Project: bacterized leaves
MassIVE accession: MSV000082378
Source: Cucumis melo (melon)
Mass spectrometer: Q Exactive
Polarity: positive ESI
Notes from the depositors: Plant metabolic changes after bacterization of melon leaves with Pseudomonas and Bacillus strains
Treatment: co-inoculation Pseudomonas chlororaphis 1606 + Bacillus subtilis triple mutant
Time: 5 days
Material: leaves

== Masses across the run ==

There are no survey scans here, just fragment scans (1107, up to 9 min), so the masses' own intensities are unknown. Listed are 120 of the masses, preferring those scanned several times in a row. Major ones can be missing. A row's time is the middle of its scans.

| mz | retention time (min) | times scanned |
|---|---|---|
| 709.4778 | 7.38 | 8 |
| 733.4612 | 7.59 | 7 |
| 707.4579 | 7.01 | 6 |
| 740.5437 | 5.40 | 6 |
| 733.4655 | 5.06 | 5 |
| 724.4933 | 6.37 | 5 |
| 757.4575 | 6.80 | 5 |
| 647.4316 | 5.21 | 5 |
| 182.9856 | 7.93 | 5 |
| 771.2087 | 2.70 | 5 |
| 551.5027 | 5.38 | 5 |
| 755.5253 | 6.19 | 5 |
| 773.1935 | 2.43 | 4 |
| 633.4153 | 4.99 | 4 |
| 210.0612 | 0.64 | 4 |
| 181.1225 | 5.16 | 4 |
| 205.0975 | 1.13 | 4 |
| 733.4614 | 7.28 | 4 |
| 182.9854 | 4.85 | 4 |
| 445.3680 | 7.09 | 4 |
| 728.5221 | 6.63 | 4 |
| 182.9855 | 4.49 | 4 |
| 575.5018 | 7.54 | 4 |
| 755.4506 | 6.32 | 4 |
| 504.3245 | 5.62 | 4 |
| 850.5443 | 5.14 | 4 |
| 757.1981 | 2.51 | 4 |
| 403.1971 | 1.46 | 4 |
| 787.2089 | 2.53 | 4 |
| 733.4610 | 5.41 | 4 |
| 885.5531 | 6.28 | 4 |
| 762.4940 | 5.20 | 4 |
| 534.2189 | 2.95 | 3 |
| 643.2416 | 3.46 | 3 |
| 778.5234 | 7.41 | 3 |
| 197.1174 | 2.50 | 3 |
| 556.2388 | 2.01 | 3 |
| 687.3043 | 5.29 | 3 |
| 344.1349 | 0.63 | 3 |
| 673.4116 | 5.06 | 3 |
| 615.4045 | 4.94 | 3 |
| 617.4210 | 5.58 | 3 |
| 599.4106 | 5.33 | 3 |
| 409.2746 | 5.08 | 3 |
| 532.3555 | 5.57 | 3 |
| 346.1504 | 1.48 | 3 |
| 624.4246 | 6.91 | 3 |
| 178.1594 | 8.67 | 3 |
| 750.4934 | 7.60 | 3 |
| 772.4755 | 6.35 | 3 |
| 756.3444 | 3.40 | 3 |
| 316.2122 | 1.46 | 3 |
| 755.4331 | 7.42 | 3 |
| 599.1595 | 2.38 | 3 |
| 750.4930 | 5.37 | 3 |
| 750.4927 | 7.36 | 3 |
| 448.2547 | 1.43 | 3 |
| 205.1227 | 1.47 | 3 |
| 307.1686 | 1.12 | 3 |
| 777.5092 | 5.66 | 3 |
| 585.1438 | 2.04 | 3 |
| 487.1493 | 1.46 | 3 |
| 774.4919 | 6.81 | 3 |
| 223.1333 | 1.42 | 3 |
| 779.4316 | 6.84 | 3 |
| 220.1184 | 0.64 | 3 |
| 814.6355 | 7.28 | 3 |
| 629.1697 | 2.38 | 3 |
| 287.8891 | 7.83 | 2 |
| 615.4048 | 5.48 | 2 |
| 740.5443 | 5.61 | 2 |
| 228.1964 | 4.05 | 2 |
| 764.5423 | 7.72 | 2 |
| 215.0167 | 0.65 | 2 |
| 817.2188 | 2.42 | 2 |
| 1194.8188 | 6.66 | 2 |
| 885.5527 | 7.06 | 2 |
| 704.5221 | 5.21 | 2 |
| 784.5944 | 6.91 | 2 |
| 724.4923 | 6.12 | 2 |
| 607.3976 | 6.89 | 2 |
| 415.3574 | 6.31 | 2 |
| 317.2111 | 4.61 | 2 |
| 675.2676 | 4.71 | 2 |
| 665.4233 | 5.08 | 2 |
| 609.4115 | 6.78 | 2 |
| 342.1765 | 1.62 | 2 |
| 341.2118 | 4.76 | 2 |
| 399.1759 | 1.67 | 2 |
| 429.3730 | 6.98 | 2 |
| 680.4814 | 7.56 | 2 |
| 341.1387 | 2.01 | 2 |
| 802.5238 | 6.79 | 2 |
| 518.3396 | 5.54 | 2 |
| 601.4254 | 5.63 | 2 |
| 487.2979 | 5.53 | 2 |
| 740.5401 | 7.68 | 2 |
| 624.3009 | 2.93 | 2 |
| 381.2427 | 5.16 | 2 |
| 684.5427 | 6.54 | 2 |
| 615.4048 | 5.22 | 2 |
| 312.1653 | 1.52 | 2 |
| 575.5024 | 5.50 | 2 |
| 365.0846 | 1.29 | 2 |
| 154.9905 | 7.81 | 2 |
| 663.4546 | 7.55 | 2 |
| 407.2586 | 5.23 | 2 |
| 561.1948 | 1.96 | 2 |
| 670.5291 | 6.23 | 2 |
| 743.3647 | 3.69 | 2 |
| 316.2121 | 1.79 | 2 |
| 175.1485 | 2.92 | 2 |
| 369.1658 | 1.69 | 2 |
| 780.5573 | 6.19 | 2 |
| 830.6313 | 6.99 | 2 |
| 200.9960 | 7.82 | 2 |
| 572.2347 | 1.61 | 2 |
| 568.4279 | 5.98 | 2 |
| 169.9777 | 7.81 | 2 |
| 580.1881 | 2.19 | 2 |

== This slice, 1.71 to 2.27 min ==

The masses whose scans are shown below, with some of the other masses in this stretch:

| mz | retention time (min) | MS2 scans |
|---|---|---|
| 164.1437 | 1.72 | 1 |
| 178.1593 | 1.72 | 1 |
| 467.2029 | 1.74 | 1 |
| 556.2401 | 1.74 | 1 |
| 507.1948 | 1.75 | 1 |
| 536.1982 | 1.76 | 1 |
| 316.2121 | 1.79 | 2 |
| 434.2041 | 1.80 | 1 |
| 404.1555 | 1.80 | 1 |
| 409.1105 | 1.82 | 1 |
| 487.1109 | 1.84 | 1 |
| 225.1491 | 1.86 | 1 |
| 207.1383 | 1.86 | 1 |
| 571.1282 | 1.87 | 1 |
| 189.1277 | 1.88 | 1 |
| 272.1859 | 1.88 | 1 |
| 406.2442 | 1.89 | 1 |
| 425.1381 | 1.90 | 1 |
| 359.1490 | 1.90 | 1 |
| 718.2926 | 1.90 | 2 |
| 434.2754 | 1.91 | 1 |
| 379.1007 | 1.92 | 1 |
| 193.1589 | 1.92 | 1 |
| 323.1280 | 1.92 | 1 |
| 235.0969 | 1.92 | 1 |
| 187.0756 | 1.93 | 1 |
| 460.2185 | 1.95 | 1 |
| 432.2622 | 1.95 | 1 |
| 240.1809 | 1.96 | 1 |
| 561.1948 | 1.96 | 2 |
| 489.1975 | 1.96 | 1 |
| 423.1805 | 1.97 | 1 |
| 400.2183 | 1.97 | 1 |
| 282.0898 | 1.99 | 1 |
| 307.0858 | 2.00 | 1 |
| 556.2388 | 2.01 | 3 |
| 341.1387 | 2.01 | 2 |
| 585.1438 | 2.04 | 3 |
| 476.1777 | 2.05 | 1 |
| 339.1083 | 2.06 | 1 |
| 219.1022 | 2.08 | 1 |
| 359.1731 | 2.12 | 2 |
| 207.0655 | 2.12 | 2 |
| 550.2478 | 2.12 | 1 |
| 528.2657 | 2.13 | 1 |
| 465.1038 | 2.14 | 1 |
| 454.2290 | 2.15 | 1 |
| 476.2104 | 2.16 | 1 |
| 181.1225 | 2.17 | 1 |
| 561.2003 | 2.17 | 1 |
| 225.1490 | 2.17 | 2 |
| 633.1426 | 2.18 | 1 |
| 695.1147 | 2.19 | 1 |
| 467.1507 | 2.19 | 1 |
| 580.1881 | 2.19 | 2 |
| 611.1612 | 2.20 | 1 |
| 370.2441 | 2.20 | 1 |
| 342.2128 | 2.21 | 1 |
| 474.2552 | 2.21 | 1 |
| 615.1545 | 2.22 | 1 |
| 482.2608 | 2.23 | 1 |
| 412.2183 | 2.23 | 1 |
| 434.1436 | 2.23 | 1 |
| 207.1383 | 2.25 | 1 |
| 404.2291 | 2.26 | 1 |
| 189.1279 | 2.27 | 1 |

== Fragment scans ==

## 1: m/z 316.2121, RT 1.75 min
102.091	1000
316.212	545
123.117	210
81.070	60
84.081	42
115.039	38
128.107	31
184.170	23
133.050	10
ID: Likely formula C16H29NO5 ([M+H]+, ion C16H30NO5+). Confidence 0.91.
Peak formulas, by exact mass:
  316.212 precursor
  123.117 C9H15+
  102.091 C5H12NO+
  84.081 C5H10N+
  81.070 C6H9+
Possible structures for C16H29NO5 [M+H]+ (probability):
  COC(=O)CCC(=O)OCCN1C(C)(C)CC(O)CC1(C)C 11%
  CC1(C)CC(OC(=O)CCCC(=O)O)CC(C)(C)N1CCO (in silico) 3%
  COC(=O)CCC(=O)OC1CC(C)(C)N(CCO)C(C)(C)C1 (in silico) 3%
  none of these 83%

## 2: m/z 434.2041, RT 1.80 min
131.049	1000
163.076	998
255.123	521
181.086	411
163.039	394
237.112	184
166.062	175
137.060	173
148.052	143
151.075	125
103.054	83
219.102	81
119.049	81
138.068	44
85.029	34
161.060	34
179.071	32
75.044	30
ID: Tentatively COc1cc(C=CCO)ccc1OC(CO)COC1OC(CO)C(O)C(O)C1O or a related isomer (C19H28O10, [M+NH4]+). Confidence 0.52.
Peak formulas, by exact mass:
  255.123 C13H19O5+
  237.112 C13H17O4+
  219.102 C13H15O3+
  181.086 C10H13O3+
  166.062 C9H10O3+•
  163.076 C10H11O2+
  163.039 C9H7O3+
  151.075 C9H11O2+
  148.052 C9H8O2+•
  137.060 C8H9O2+
  131.049 C9H7O+
  119.049 C8H7O+
  103.054 C8H7+
Possible structures for C19H28O10 [M+NH4]+ (probability):
  COc1cc(C=CCO)ccc1OC(CO)COC1OC(CO)C(O)C(O)C1O 28%
  COc1cc(C=CCOC(CO)COC2OC(CO)C(O)C(O)C2O)ccc1O 13%
  none of these 59%

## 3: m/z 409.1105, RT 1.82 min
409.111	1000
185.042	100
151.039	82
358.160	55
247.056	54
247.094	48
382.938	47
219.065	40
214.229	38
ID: Ion formula probably C17H22NaO10+. Confidence 0.79.
Peak formulas, by exact mass:
  409.111 precursor
  247.094 C12H16NaO4+
  219.065 C12H11O4+
  185.042 C6H10NaO5+
  151.039 C8H7O3+
Possible structures for C17H22O10 [M+Na]+ (probability):
  Sinapic acid O-glucoside, COc1cc(C=CC(=O)O)cc(OC)c1OC1OC(CO)C(O)C(O)C1O 12%
  none of these 88%

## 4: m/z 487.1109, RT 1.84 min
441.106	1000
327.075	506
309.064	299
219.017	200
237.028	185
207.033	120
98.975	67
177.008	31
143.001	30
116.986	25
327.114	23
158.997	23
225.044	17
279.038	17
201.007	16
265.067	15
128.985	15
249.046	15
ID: Likely metal adduct ion. Confidence 0.55.

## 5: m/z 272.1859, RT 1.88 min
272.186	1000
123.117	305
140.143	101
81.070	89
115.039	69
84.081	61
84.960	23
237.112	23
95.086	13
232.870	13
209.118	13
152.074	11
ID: The ion is C14H26NO4+. Confidence 1.00.
Peak formulas, by exact mass:
  272.186 precursor
  209.118 C12H17O3+
  140.143 C9H18N+
  123.117 C9H15+
  115.039 C5H7O3+
  95.086 C7H11+
  84.081 C5H10N+
  81.070 C6H9+

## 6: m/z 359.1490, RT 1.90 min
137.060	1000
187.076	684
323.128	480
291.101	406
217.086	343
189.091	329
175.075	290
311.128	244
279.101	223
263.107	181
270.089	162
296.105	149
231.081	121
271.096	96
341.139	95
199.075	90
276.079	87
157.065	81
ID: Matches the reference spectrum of pinoresinol. Formula C20H22O6, ion [M+H]+, structure COc1cc(C2OCC3C(c4ccc(O)c(OC)c4)OCC23)ccc1O.
Peak formulas, by exact mass:
  341.139 C20H21O5+ (loss of H2O)
  323.128 C20H19O4+ (loss of 2 H2O)
  311.128 C19H19O4+ (loss of CH4O2)
  296.105 C18H16O4+•
  291.101 C19H15O3+
  279.101 C18H15O3+
  271.096 C16H15O4+ (loss of C4H8O2)
  270.089 C16H14O4+•
  263.107 C18H15O2+
  231.081 C17H11O+
  217.086 C13H13O3+
  199.075 C13H11O2+
  189.091 C12H13O2+
  187.076 C12H11O2+
  175.075 C11H11O2+
  157.065 C11H9O+
  137.060 C8H9O2+

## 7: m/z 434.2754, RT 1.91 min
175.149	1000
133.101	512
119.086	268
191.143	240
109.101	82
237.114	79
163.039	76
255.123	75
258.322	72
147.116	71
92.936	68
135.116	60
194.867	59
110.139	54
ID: Ranked ion formulas (unconfirmed): C21H40NO8+ 0.77. Assuming C21H40NO8+: peaks explained: 191.143 C13H19O+, 175.149 C13H19+, 163.039 C9H7O3+, 147.116 C11H15+, 135.116 C10H15+, 133.101 C10H13+, 119.086 C9H11+, 109.101 C8H13+. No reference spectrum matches.

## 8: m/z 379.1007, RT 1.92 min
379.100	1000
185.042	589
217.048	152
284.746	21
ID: Likely formula C16H20O9 ([M+Na]+, ion C16H20NaO9+). Confidence 0.88.
Peak formulas, by exact mass:
  379.100 precursor
  217.048 C10H10NaO4+
  185.042 C6H10NaO5+
Possible structures for C16H20O9 [M+Na]+ (probability):
  Feruloyl Hexoside, COc1cc(C=CC(=O)OC2OC(CO)C(O)C(O)C2O)ccc1O 40%
  COc1cc(C=CC(=O)O)ccc1OC1OC(CO)C(O)C(O)C1O 18%
  C=CC1C=C2CC(OC3OC(CO)C(O)C(O)C3O)OC=C2C(=O)O1 8%
  COc1ccc(C=CC(=O)O)c(OC2OC(CO)C(O)C(O)C2O)c1 4%
  none of these 30%

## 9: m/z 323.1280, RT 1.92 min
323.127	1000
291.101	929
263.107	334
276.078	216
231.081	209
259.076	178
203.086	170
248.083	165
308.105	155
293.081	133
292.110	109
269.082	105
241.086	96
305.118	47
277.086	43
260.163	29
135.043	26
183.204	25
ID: Appears at about the same time as scan 6, and the two masses fit one molecule, C20H22O6, as [M+H]+ there and [M+H-2H2O]+ here. That would make the ion C20H19O4+.
Peak formulas, by exact mass:
  323.127 precursor
  308.105 C19H16O4+•
  305.118 C20H17O3+ (loss of H2O)
  293.081 C18H13O4+ (loss of C2H6)
  292.110 C19H16O3+•
  291.101 C19H15O3+ (loss of CH4O)
  277.086 C18H13O3+ (loss of C2H6O)
  276.078 C18H12O3+•
  269.082 C16H13O4+ (loss of C4H6)
  263.107 C18H15O2+ (loss of C2H4O2)
  259.076 C18H11O2+
  248.083 C17H12O2+•
  241.086 C15H13O3+ (loss of C5H6O)
  231.081 C17H11O+ (loss of C3H8O3)
  203.086 C16H11+

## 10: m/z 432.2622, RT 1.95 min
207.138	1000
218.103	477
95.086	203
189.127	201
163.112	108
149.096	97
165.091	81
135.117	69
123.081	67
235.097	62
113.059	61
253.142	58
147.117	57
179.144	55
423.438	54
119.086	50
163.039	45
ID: Fragments with one fitting formula: 165.091 C10H13O2+, 163.112 C11H15O+, 149.096 C10H13O+, 147.117 C11H15+, 135.117 C10H15+, 123.081 C8H11O+, 119.086 C9H11+, 113.059 C6H9O2+, 95.086 C7H11+. Formula: undetermined. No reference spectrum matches.

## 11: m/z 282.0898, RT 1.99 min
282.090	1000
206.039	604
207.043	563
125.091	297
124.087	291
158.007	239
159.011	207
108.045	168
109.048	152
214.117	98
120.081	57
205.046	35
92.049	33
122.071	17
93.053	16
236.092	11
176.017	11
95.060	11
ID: Fragments with one fitting formula: 124.087 C6H10N3+, 120.081 C8H10N+, 108.045 C6H6NO+, 92.049 C6H6N+. Formula: undetermined. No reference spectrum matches.

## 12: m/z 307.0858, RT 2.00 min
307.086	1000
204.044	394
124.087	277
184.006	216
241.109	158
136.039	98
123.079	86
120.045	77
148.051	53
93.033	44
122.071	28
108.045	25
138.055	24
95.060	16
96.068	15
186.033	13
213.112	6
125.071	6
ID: [M+H]+ of C13H14N4O3S, probably Cc1cc(C)nc(NS(=O)(=O)c2ccc(NC=O)cc2)n1. Confidence 0.73.
Peak formulas, by exact mass:
  307.086 precursor
  241.109 C13H13N4O+ (loss of H2O2S)
  204.044 C6H10N3O3S+
  184.006 C7H6NO3S+ from *S(=O)(=O)c1ccc(NC=O)cc1
  148.051 C7H6N3O+
  138.055 C7H8NO2+
  136.039 C7H6NO2+
  124.087 C6H10N3+ from *Nc1nc(C)cc(C)n1
  123.079 C6H9N3+•
  122.071 C6H8N3+ from *Nc1nc(C)cc(C)n1
  120.045 C7H6NO+ from *c1ccc(NC=O)cc1
  108.045 C6H6NO+
  95.060 C5H7N2+
  93.033 C6H5O+
Possible structures for C13H14N4O3S [M+H]+ (probability):
  Cc1cc(C)nc(NS(=O)(=O)c2ccc(NC=O)cc2)n1 73%
  none of these 27%

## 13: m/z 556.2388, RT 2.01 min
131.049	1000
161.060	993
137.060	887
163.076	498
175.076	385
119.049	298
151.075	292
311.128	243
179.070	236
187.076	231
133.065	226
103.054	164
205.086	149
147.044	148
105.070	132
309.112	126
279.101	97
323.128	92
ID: Tentatively COc1cc(C(OC2OC(CO)C(O)C(O)C2O)C(CO)Oc2ccc(C=CCO)cc2OC)ccc1O or a related isomer (C26H34O12, [M+NH4]+). Confidence 0.53.
Peak formulas, by exact mass:
  279.101 C18H15O3+
  205.086 C12H13O3+
  187.076 C12H11O2+
  179.070 C10H11O3+
  175.076 C11H11O2+
  163.076 C10H11O2+
  161.060 C10H9O2+
  151.075 C9H11O2+
  147.044 C9H7O2+
  137.060 C8H9O2+
  133.065 C9H9O+
  131.049 C9H7O+
  119.049 C8H7O+
  105.070 C8H9+
  103.054 C8H7+

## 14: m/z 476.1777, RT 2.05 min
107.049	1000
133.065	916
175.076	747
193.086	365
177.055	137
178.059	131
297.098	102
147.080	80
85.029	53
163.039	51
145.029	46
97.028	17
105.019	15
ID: Likely formula C20H26O12 ([M+NH4]+, ion C20H30NO12+). Confidence 0.70.
Peak formulas, by exact mass:
  297.098 C14H17O7+
  193.086 C11H13O3+
  177.055 C10H9O3+
  175.076 C11H11O2+
  163.039 C9H7O3+
  147.080 C10H11O+
  145.029 C9H5O2+
  133.065 C9H9O+
  107.049 C7H7O+
  85.029 C4H5O2+

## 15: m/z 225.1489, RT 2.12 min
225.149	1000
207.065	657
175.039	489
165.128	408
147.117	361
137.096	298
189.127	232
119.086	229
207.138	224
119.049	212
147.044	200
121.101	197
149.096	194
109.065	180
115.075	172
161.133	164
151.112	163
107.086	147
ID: Likely formula C13H20O3 ([M+H]+, ion C13H21O3+). Confidence 0.93.
Peak formulas, by exact mass:
  225.149 precursor
  207.138 C13H19O2+ (loss of H2O)
  189.127 C13H17O+ (loss of 2 H2O)
  165.128 C11H17O+ (loss of C2H4O2)
  161.133 C12H17+ (loss of CH2O2 + H2O)
  151.112 C10H15O+ (loss of C3H6O2)
  149.096 C10H13O+ (loss of C3H8O2)
  147.117 C11H15+ (loss of C2H6O3)
  137.096 C9H13O+ (loss of C4H8O2)
  121.101 C9H13+
  119.086 C9H11+
  119.049 C8H7O+
  115.075 C6H11O2+
  109.065 C7H9O+
  107.086 C8H11+

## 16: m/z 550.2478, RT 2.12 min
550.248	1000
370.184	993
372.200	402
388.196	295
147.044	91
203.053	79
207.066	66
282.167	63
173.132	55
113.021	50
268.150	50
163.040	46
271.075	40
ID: Likely formula C22H41NO13 ([M+Na]+, ion C22H41NNaO13+). Confidence 0.75.
Peak formulas, by exact mass:
  550.248 precursor
  372.200 C16H31NNaO7+
  370.184 C16H29NNaO7+
  271.075 C19H11O2+
  207.066 C11H11O4+
  203.053 C6H12NaO6+
  173.132 C13H17+
  147.044 C9H7O2+
  113.021 C3H6NaO3+

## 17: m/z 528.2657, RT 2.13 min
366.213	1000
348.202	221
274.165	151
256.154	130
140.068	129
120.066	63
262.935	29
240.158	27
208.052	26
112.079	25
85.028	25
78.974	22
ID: Appears at about the same time as scan 16, and together they fit one molecule, C22H41NO13, as [M+Na]+ there and [M+H]+ here. That would make the ion C22H42NO13+.
Peak formulas, by exact mass:
  366.213 C16H32NO8+
  348.202 C16H30NO7+
  274.165 C13H24NO5+
  256.154 C13H22NO4+
  120.066 C4H10NO3+

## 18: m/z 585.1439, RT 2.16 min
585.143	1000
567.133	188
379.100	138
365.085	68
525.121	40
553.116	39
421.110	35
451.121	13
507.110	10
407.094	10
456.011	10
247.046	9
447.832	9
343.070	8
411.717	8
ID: Likely formula C23H30O16 ([M+Na]+, ion C23H30NaO16+). Confidence 0.84.
Peak formulas, by exact mass:
  585.143 precursor
  567.133 C23H28NaO15+ (loss of H2O)
  553.116 C22H26NaO15+ (loss of CH4O)
  525.121 C21H26NaO14+ (loss of C2H4O2)
  507.110 C21H24NaO13+ (loss of C2H6O3)
  451.121 C19H24NaO11+
  421.110 C18H22NaO10+
  379.100 C16H20NaO9+
  365.085 C15H18NaO9+
  247.046 C9H11O8+

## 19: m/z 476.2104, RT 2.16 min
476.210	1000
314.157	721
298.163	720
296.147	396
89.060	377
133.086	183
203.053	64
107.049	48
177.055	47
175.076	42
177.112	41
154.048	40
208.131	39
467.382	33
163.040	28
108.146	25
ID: Ion formula probably C19H35NNaO11+. Confidence 0.60.
Peak formulas, by exact mass:
  476.210 precursor
  314.157 C13H25NNaO6+
  298.163 C13H25NNaO5+
  296.147 C13H23NNaO5+
  208.131 C10H19NNaO2+
  203.053 C6H12NaO6+
  177.112 C8H17O4+
  177.055 C10H9O3+
  175.076 C11H11O2+
  154.048 C5H9NNaO3+
  133.086 C6H13O3+
  107.049 C7H7O+
  89.060 C4H9O2+

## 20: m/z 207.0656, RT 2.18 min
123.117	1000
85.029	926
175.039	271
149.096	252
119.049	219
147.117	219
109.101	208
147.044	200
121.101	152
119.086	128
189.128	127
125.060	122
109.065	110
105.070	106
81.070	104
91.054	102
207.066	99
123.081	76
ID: The ion is C11H11O4+. Confidence 1.00.
Peak formulas, by exact mass:
  207.066 precursor
  175.039 C10H7O3+ (loss of CH4O)
  147.044 C9H7O2+ (loss of C2H4O2)
  125.060 C7H9O2+ (loss of C4H2O2)
  123.081 C8H11O+ (loss of C3O3)
  119.086 C9H11+ (loss of C2O4)
  119.049 C8H7O+ (loss of C3H4O3)
  109.065 C7H9O+ (loss of C4H2O3)
  105.070 C8H9+
  91.054 C7H7+
  85.029 C4H5O2+

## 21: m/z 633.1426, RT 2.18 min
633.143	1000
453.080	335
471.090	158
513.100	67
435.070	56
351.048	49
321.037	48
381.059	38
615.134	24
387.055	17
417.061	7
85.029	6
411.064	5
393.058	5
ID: Tentatively Lutonarin, O=c1cc(-c2ccc(O)c(O)c2)oc2cc(OC3OC(CO)C(O)C(O)C3O)c(C3OC(CO)C(O)C(O)C3O)c(O)c12 or a related isomer (C27H30O16, [M+Na]+). Confidence 0.53. Class: Flavonoids.
Peak formulas, by exact mass:
  633.143 precursor
  615.134 C27H28NaO15+ (loss of H2O)
  513.100 C23H22NaO12+
  471.090 C21H20NaO11+
  453.080 C21H18NaO10+
  435.070 C21H16NaO9+
  387.055 C15H15O12+
  381.059 C18H14NaO8+
  351.048 C17H12NaO7+
  321.037 C16H10NaO6+
Possible structures for C27H30O16 [M+Na]+ (probability):
  Lutonarin, O=c1cc(-c2ccc(O)c(O)c2)oc2cc(OC3OC(CO)C(O)C(O)C3O)c(C3OC(CO)C(O)C(O)C3O)c(O)c12 20%
  Meloside L, O=c1cc(-c2ccc(O)c(O)c2)oc2cc(O)c(C3OC(CO)C(O)C(O)C3OC3OC(CO)C(O)C(O)C3O)c(O)c12 6%
  2''-O-Galactopyranosylorientin, O=c1cc(-c2ccc(O)c(O)c2)oc2c(C3OC(CO)C(O)C(O)C3OC3OC(CO)C(O)C(O)C3O)c(O)cc(O)c12 4%
  none of these 70%

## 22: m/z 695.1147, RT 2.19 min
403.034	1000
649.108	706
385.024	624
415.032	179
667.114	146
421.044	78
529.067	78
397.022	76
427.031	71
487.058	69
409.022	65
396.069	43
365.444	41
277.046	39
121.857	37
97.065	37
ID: Precursor loses CH2O2 to 649.108. Ranked ion formulas (unconfirmed): C35H23N2O14+ 0.26. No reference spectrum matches.

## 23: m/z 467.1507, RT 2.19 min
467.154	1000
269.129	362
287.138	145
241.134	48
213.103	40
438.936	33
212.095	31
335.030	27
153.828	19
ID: Ranked ion formulas (unconfirmed): C17H27N2O13+ 0.25. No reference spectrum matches.

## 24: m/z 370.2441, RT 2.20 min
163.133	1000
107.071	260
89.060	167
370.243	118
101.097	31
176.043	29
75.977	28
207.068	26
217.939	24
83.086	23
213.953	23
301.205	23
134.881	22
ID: Ranked ion formulas (unconfirmed): C16H36NO8+ 0.79. Top candidate: [M+NH4]+ of C16H32O8. Assuming C16H36NO8+: assigned product ions: 163.133 C8H19O3+, 107.071 C4H11O3+, 89.060 C4H9O2+. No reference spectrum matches.

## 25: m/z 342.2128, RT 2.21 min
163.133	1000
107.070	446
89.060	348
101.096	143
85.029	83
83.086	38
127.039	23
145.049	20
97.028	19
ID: Likely CCCCOCCOCCOC1OC(CO)C(O)C(O)C1O or a close isomer (C14H28O8, [M+NH4]+). Confidence 0.74.
Peak formulas, by exact mass:
  163.133 C8H19O3+
  107.070 C4H11O3+
  101.096 C6H13O+
  89.060 C4H9O2+
  85.029 C4H5O2+

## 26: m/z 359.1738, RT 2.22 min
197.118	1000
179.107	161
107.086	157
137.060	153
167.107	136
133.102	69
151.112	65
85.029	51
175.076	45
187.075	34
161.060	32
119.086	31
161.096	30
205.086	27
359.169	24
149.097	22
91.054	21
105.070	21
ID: Fragments with one fitting formula: 167.107 C10H15O2+, 151.112 C10H15O+, 137.060 C8H9O2+, 133.102 C10H13+, 107.086 C8H11+, 85.029 C4H5O2+. Formula: undetermined. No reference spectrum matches.

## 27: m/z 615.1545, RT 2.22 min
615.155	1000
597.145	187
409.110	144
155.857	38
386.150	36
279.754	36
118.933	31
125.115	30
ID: Precursor loses H2O to 597.145. Ranked ion formulas (unconfirmed): C19H36O20P+ 0.75. Top candidate: [M+H]+ of C19H35O20P. Assuming C19H36O20P+: assigned product ions: 597.145 C19H34O19P+, 409.110 C12H26O13P+. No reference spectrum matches.

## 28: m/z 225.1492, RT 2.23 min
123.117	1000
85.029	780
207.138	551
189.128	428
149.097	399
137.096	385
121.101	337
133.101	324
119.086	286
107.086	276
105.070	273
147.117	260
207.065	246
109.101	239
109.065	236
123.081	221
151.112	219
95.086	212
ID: The ion is C13H21O3+. Confidence 1.00.
Peak formulas, by exact mass:
  207.138 C13H19O2+ (loss of H2O)
  189.128 C13H17O+ (loss of 2 H2O)
  151.112 C10H15O+ (loss of C3H6O2)
  149.097 C10H13O+ (loss of C3H8O2)
  147.117 C11H15+ (loss of C2H6O3)
  137.096 C9H13O+ (loss of C4H8O2)
  133.101 C10H13+ (loss of C3H8O3)
  123.117 C9H15+
  123.081 C8H11O+
  121.101 C9H13+
  119.086 C9H11+
  109.101 C8H13+
  109.065 C7H9O+
  107.086 C8H11+
  105.070 C8H9+
  95.086 C7H11+
  85.029 C4H5O2+

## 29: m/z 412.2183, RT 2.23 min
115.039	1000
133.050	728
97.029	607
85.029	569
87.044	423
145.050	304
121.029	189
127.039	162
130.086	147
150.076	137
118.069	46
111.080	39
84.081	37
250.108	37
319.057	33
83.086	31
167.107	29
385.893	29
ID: Tentatively CC(C)=CCCOC1OC(COC2OCC(O)(CO)C2O)C(O)C(O)C1O or a related isomer (C17H30O10, [M+NH4]+). Confidence 0.52.
Peak formulas, by exact mass:
  150.076 C5H12NO4+
  145.050 C6H9O4+
  133.050 C5H9O4+
  127.039 C6H7O3+
  121.029 C7H5O2+
  115.039 C5H7O3+
  97.029 C5H5O2+
  87.044 C4H7O2+
  85.029 C4H5O2+

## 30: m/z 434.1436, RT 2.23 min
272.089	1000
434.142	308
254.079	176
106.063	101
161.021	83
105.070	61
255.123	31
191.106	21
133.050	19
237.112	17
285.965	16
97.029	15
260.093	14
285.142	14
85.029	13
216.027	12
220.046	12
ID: Precursor loses C6H10O5 to 272.089, C6H12O6 to 254.079. Fragments with one fitting formula: 105.070 C8H9+. Ranked ion formulas (unconfirmed): C19H25NNaO9+ 0.19; C14H29NO12P+ 0.18. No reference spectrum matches.

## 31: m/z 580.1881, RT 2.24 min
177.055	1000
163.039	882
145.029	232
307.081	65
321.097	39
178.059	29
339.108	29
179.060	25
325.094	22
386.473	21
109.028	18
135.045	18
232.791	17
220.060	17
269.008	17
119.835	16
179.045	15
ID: Likely formula C23H30O16 ([M+NH4]+, ion C23H34NO16+). Another ion of the same compound would help confirm this. Confidence 0.78.
Peak formulas, by exact mass:
  307.081 C15H15O7+
  177.055 C10H9O3+
  163.039 C9H7O3+
  145.029 C9H5O2+

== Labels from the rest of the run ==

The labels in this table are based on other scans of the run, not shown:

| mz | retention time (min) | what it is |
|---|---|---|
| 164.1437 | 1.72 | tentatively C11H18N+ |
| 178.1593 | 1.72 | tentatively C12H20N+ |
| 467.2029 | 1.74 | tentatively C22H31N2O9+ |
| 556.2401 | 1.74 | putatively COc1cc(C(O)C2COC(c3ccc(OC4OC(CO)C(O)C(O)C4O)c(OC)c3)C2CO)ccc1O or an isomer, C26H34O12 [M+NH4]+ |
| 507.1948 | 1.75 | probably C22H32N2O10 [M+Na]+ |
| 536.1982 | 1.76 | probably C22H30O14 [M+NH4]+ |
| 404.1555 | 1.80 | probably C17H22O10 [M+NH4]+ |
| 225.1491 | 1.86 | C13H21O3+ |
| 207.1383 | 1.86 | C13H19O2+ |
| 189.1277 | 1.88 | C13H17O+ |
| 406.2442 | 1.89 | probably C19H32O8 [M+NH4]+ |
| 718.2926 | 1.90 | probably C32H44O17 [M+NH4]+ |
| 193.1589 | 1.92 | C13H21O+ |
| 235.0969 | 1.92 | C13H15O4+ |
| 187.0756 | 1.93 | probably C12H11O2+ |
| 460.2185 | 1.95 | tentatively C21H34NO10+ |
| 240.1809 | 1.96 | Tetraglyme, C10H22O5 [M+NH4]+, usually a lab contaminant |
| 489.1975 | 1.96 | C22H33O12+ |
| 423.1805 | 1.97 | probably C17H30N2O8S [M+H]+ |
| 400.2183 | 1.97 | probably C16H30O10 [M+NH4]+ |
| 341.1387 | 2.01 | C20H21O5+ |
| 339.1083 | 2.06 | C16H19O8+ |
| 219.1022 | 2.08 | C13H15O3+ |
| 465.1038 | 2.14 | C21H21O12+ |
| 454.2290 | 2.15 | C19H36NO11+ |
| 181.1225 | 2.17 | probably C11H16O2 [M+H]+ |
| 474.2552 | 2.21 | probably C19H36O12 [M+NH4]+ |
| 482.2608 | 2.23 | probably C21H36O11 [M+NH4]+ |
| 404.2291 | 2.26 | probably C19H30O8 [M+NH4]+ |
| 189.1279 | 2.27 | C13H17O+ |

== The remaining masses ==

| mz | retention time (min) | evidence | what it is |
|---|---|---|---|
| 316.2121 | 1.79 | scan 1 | probably C16H29NO5 [M+H]+ |
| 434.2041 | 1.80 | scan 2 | tentatively COc1cc(C=CCO)ccc1OC(CO)COC1OC(CO)C(O)C(O)C1O or an isomer, C19H28O10 [M+NH4]+ |
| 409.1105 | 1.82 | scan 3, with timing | probably [M+Na]+ of the molecule that gives 404.1555 (C17H22O10) |
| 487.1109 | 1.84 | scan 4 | probably a metal adduct ion |
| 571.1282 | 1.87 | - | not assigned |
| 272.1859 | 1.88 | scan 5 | C14H26NO4+ |
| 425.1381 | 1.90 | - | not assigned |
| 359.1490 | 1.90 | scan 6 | putatively pinoresinol, C20H22O6 [M+H]+ |
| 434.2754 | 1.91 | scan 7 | not assigned |
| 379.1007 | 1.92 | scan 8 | probably C16H20O9 [M+Na]+ |
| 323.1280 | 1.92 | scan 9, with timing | probably [M+H-2H2O]+ of the molecule that gives 359.1490 (putatively pinoresinol) |
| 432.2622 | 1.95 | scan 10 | not assigned |
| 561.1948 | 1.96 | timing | probably [M+Na]+ of the molecule that gives 556.2388 (C26H34O12) |
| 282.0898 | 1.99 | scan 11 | not assigned |
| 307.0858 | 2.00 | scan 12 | likely Cc1cc(C)nc(NS(=O)(=O)c2ccc(NC=O)cc2)n1, C13H14N4O3S [M+H]+ |
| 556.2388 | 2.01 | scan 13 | tentatively COc1cc(C(OC2OC(CO)C(O)C(O)C2O)C(CO)Oc2ccc(C=CCO)cc2OC)ccc1O or an isomer, C26H34O12 [M+NH4]+ |
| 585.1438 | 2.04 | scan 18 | probably C23H30O16 [M+Na]+ |
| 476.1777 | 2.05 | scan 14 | probably C20H26O12 [M+NH4]+ |
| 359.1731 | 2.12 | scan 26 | not assigned |
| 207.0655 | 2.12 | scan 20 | C11H11O4+ |
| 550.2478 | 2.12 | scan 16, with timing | probably [M+Na]+ of the molecule that gives 528.2657 (C22H41NO13) |
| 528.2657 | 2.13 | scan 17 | probably C22H41NO13 [M+H]+ |
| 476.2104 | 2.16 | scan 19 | tentatively C19H35NNaO11+ |
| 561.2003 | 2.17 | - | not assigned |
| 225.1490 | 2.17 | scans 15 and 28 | probably C13H20O3 [M+H]+ |
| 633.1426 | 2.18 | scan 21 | tentatively Lutonarin or an isomer, C27H30O16 [M+Na]+ |
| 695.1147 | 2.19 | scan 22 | not assigned |
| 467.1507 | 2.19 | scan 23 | not assigned |
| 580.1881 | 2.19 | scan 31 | probably C23H30O16 [M+NH4]+ |
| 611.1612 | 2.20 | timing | probably [M+H]+ of the molecule that gives 633.1426 (tentatively Lutonarin or an isomer) |
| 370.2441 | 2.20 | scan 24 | not assigned |
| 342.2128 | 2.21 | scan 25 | likely CCCCOCCOCCOC1OC(CO)C(O)C(O)C1O or an isomer, C14H28O8 [M+NH4]+, usually a lab contaminant |
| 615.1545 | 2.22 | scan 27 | not assigned |
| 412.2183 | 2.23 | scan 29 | tentatively CC(C)=CCCOC1OC(COC2OCC(O)(CO)C2O)C(O)C(O)C1O or an isomer, C17H30O10 [M+NH4]+ |
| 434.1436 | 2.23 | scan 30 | not assigned |
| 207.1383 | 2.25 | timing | probably [M+H-H2O]+ of the molecule that gives 225.1490 (C13H20O3) |

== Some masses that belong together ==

- At 1.80 min, 2 masses probably come from one molecule, C17H22O10: 404.1555 [M+NH4]+ and 409.1105 [M+Na]+.
- At 1.90 min, 2 masses probably come from one molecule, putatively pinoresinol (C20H22O6): 359.1490 [M+H]+ and 323.1280 [M+H-2H2O]+.
- At 2.01 min, 2 masses probably come from one molecule, tentatively COc1cc(C(OC2OC(CO)C(O)C(O)C2O)C(CO)Oc2ccc(C=CCO)cc2OC)ccc1O or an isomer (C26H34O12): 556.2388 [M+NH4]+ and 561.1948 [M+Na]+.
- At 2.13 min, 2 masses probably come from one molecule, C22H41NO13: 528.2657 [M+H]+ and 550.2478 [M+Na]+.
- At 2.17 min, 2 masses probably come from one molecule, C13H20O3: 225.1490 [M+H]+ and 207.1383 [M+H-H2O]+.
- At 2.18 min, 2 masses probably come from one molecule, tentatively Lutonarin or an isomer (C27H30O16): 633.1426 [M+Na]+ and 611.1612 [M+H]+.